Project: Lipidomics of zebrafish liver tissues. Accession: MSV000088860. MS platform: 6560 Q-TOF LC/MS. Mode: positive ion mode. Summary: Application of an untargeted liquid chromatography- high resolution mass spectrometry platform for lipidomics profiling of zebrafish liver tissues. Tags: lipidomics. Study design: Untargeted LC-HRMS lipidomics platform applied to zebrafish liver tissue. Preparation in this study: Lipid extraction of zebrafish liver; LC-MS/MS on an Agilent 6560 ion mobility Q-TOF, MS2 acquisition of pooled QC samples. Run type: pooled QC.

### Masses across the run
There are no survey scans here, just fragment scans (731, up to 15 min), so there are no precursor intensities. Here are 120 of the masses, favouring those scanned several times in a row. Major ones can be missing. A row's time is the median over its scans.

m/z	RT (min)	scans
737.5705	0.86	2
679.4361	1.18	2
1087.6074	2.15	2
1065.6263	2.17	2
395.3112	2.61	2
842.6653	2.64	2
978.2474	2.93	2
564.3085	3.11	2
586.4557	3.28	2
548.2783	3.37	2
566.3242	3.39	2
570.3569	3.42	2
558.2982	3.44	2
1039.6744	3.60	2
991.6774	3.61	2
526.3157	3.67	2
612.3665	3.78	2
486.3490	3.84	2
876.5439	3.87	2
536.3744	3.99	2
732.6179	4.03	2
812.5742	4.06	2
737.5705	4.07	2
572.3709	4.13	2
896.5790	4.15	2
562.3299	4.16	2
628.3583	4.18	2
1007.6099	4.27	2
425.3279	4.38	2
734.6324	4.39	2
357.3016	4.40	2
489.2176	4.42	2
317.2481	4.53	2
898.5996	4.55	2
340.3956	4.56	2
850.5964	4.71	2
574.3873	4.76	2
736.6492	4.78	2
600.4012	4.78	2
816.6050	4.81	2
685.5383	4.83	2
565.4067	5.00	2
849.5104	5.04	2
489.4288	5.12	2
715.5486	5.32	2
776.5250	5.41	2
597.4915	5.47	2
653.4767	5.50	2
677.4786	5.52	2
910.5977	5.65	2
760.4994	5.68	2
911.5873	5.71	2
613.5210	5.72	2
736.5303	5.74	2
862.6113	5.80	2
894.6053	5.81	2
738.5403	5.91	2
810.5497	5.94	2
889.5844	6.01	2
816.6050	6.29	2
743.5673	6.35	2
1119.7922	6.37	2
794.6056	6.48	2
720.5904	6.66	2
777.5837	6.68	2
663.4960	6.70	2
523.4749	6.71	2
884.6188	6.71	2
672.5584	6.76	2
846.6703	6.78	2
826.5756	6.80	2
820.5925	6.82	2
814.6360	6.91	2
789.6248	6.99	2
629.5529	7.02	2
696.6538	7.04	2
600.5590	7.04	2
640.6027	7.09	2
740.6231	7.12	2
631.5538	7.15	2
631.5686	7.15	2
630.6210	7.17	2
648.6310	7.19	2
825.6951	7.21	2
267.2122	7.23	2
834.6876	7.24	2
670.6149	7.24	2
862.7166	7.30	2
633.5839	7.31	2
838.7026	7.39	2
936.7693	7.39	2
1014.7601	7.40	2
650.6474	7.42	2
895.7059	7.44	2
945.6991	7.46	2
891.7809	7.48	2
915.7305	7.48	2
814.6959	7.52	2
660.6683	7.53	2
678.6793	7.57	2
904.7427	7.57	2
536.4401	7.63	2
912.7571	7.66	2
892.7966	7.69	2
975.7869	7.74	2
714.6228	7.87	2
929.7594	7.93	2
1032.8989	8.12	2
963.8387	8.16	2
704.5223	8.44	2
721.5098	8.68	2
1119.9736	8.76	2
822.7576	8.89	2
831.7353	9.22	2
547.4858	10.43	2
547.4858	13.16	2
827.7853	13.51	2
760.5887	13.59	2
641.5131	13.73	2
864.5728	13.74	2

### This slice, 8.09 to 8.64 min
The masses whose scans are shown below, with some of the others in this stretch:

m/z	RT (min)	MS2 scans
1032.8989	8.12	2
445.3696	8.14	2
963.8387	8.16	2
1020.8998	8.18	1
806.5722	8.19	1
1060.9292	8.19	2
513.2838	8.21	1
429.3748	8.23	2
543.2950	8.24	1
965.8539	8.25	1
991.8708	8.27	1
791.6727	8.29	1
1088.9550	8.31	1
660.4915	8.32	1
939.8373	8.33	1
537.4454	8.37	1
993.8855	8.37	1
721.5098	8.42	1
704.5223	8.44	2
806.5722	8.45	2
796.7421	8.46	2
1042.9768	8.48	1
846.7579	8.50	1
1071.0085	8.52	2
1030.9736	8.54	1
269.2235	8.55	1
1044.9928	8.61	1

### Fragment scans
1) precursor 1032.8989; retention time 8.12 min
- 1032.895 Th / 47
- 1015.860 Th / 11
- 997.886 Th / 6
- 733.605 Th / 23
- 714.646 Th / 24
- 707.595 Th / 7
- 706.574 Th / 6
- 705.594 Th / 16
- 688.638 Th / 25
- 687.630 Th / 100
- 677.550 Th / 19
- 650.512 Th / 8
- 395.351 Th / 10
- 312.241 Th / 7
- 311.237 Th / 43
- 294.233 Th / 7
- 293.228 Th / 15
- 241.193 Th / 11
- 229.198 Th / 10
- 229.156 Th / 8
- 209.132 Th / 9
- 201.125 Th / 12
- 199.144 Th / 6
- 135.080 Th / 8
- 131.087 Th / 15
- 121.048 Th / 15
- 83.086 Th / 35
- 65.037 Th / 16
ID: Composition C67H118NO6+; not identified further.
Annotated peaks: 1032.895 = precursor; 707.595 = C47H79O4+; 706.574 = C46H76NO4+; 705.594 = C43H79NO6+•; 688.638 = C48H82NO+; 687.630 = C45H83O4+; 677.550 = C45H73O4+; 650.512 = C42H68NO4+; 395.351 = C25H47O3+; 311.237 = C22H31O+; 209.132 = C16H17+; 135.080 = C9H11O+; 83.086 = C6H11+

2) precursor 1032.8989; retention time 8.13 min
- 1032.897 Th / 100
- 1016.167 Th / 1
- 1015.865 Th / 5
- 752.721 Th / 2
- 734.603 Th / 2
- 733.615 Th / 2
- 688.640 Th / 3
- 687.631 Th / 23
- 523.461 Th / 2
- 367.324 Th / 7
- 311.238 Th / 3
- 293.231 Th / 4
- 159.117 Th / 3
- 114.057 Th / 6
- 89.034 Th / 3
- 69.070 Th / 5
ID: Composition C67H118NO6+; not identified further. Likely class: Glycerolipids.
Annotated peaks: 1032.897 = precursor; 1015.865 = C67H115O6+ (NH3 lost); 734.603 = C48H80NO4+; 733.615 = C49H81O4+; 367.324 = C26H41N+•; 311.238 = C22H31O+; 293.231 = C15H33O5+; 159.117 = C12H15+; 69.070 = C5H9+

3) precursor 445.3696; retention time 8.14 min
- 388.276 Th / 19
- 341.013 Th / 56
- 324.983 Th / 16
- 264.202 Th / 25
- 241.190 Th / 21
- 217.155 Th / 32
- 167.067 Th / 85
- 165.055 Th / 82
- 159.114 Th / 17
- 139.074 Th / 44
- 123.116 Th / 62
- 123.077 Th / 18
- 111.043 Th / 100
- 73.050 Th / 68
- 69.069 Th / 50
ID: Ion formula probably C29H49O3+. A better scan would help confirm this.

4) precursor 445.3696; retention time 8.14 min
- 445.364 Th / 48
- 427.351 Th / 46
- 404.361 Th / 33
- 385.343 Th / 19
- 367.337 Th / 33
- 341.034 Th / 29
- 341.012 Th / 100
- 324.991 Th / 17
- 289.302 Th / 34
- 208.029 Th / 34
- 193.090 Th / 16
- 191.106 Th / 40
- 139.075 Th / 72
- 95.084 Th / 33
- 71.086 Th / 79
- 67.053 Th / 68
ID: Ion formula probably C29H49O3+. A better scan would help confirm this.

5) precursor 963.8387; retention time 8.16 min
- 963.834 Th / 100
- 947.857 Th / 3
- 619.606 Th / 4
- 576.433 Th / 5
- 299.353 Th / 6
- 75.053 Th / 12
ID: Ion formula probably C61H112NaO6+. This ion alone may not settle the call.

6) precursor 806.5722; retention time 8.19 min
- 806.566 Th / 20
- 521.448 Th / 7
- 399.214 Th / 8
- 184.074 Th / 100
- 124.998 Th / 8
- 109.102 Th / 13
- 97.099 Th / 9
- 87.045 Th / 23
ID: Fragments are those of a phosphatidylcholine. Mass fits PC 38:6, C46H80NO8P, as [M+H]+. Only the total of carbons and double bonds is known.
Annotated peaks: 806.566 = precursor; 184.074 = C5H15NO4P+; 109.102 = C8H13+

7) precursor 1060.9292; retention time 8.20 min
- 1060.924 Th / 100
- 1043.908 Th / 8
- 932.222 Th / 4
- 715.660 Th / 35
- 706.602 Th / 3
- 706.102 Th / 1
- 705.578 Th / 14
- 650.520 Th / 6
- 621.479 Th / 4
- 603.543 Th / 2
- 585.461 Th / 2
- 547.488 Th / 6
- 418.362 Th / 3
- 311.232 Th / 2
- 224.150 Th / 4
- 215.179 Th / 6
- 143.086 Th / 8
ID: Ion formula probably C69H122NO6+.
Annotated peaks: 1060.924 = precursor; 715.660 = C47H87O4+; 706.602 = C43H80NO6+; 705.578 = C47H77O4+; 224.150 = C9H22NO5+; 215.179 = C16H23+; 143.086 = C11H11+

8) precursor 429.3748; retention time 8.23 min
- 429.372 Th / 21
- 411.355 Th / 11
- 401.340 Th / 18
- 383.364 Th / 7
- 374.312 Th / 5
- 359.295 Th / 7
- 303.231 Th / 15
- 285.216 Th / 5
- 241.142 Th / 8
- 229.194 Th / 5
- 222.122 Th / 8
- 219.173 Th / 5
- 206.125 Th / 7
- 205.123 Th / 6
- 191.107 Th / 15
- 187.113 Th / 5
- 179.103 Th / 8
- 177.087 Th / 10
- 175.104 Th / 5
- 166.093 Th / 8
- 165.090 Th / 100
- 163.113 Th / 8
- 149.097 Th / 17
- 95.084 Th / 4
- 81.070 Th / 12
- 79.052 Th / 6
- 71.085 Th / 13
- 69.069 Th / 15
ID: Composition C29H49O2+; not identified further.
Annotated peaks: 429.372 = precursor; 401.340 = C27H45O2+ (C2H4 lost); 383.364 = C28H47+ (CH2O2 lost); 359.295 = C24H39O2+ (C5H10 lost); 303.231 = C20H31O2+; 229.194 = C17H25+; 219.173 = C15H23O+; 205.123 = C13H17O2+; 191.107 = C12H15O2+; 187.113 = C13H15O+; 165.090 = C10H13O2+; 149.097 = C10H13O+; 81.070 = C6H9+; 71.085 = C5H11+; 69.069 = C5H9+

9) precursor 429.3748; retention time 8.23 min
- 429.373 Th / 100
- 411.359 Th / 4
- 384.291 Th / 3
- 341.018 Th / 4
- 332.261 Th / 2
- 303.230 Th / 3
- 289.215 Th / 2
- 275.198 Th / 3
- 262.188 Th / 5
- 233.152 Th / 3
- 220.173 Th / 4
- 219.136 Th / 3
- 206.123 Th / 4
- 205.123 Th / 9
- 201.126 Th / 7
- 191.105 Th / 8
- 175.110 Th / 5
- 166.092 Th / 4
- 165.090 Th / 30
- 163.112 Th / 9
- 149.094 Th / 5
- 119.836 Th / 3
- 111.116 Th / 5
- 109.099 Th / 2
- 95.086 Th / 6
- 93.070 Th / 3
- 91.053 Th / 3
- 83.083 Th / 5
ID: Composition C29H49O2+; not identified further.
Annotated peaks: 429.373 = precursor; 411.359 = C29H47O+ (H2O lost); 303.230 = C20H31O2+; 289.215 = C19H29O2+; 219.136 = C14H19O2+; 205.123 = C13H17O2+; 201.126 = C14H17O+; 165.090 = C10H13O2+; 163.112 = C11H15O+; 111.116 = C8H15+; 95.086 = C7H11+; 93.070 = C7H9+

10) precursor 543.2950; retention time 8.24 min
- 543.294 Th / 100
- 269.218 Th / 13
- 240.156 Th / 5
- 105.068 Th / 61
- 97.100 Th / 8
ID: Ion formula probably C29H44NaO8+. This ion alone may not settle the call.

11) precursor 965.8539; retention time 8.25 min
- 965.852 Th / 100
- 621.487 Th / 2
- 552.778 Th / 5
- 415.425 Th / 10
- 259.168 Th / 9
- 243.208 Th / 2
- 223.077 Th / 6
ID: Ion formula probably C63H113O6+. A better scan would help confirm this.

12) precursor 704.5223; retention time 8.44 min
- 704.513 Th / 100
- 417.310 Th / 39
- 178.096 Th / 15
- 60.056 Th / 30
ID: Ion formula probably C34H74NO13+. A better scan would help confirm this.

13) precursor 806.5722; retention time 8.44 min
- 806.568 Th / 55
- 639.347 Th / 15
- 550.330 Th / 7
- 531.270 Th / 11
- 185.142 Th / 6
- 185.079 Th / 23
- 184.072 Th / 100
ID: phosphatidylcholine; PC 38:6; C46H80NO8P; [M+H]+.
Annotated peaks: 806.568 = precursor; 550.330 = C30H49NO6P+; 184.072 = C5H15NO4P+

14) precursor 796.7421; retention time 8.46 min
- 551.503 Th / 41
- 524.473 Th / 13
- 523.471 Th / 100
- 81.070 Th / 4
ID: Level 3: TG 46:0 | C49H94O6 | [M+NH4]+. Only the total of carbons and double bonds is known.
Annotated peaks: 551.503 = C35H67O4+; 523.471 = C33H63O4+

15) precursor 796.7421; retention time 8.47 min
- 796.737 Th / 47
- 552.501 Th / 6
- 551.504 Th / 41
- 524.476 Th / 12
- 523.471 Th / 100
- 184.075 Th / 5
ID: [M+NH4]+ of TG 46:0, C49H94O6 (rule-based lipid annotation). Sum composition; the individual chains are not resolved.
Annotated peaks: 796.737 = precursor; 552.501 = C34H66NO4+; 551.504 = C35H67O4+; 523.471 = C33H63O4+

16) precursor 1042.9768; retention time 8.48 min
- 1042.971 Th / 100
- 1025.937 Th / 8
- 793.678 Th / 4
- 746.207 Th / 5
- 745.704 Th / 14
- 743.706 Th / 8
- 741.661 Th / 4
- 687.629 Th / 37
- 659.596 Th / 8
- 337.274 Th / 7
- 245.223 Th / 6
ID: C67H128NO6+; most likely C67H124O6 as [M+NH4]+. No structure assigned. Likely class: Glycerolipids.
Annotated peaks: 1042.971 = precursor; 745.704 = C49H93O4+; 741.661 = C48H87NO4+•; 687.629 = C45H83O4+; 659.596 = C43H79O4+; 337.274 = C21H37O3+

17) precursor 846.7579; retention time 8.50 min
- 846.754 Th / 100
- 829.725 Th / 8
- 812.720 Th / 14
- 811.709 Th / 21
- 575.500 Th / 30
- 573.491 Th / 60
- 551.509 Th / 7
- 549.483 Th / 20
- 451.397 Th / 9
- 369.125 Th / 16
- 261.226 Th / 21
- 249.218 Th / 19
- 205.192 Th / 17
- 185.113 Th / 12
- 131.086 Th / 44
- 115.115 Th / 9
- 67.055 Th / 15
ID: Composition C53H100NO6+; not identified further.

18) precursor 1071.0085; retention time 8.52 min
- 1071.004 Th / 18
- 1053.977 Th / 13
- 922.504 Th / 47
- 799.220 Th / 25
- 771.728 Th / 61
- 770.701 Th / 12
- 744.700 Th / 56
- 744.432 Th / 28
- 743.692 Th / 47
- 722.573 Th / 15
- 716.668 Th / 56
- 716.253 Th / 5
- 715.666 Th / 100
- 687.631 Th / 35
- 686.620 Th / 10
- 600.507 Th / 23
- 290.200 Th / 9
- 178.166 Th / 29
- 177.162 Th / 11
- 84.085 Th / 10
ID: Ion formula probably C69H132NO6+.
Annotated peaks: 1071.004 = precursor; 1053.977 = C69H129O6+ (NH3 lost); 770.701 = C50H92NO4+; 744.700 = C49H92O4+•; 743.692 = C49H91O4+; 716.668 = C47H88O4+•; 687.631 = C45H83O4+; 686.620 = C45H82O4+•; 600.507 = C39H68O4+•

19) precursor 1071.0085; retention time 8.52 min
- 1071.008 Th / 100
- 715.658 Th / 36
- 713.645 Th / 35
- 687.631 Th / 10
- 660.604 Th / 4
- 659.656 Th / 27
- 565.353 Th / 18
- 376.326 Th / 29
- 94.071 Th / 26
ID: Composition C69H132NO6+; not identified further. A better scan would help confirm this.
Annotated peaks: 1071.008 = precursor; 715.658 = C47H87O4+; 713.645 = C47H85O4+; 687.631 = C45H83O4+; 660.604 = C43H80O4+•

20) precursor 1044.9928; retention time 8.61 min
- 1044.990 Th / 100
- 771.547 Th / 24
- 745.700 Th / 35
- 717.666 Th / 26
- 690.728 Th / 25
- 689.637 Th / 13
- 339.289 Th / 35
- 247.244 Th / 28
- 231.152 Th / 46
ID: Ion formula probably C67H128NO6+. The selected precursor is its M+2 isotope peak.

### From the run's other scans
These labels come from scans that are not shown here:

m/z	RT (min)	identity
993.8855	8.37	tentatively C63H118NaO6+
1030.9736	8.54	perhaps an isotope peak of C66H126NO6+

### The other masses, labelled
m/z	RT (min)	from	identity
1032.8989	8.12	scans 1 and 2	C67H118NO6+
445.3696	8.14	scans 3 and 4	tentatively C29H49O3+
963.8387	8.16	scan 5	tentatively C61H112NaO6+
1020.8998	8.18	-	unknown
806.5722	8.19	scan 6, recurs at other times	PC 38:6, C46H80NO8P [M+H]+ (perhaps background, or a peak's tail)
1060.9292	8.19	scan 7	tentatively C69H122NO6+
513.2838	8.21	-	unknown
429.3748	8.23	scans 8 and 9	C29H49O2+
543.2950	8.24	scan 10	tentatively C29H44NaO8+
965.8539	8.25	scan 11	tentatively C63H113O6+
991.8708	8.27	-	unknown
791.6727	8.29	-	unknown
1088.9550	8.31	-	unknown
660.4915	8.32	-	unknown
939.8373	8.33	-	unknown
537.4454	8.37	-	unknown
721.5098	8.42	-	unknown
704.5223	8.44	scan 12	tentatively C34H74NO13+
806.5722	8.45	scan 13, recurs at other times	PC 38:6, C46H80NO8P [M+H]+ (perhaps background, or a peak's tail)
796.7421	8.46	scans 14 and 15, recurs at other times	TG 46:0, C49H94O6 [M+NH4]+ (perhaps background, or a peak's tail)
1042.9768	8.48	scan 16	probably C67H124O6 [M+NH4]+
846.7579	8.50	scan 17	probably C53H100NO6+
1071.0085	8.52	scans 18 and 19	tentatively C69H132NO6+
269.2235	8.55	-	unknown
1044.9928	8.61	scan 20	perhaps an isotope peak of C67H128NO6+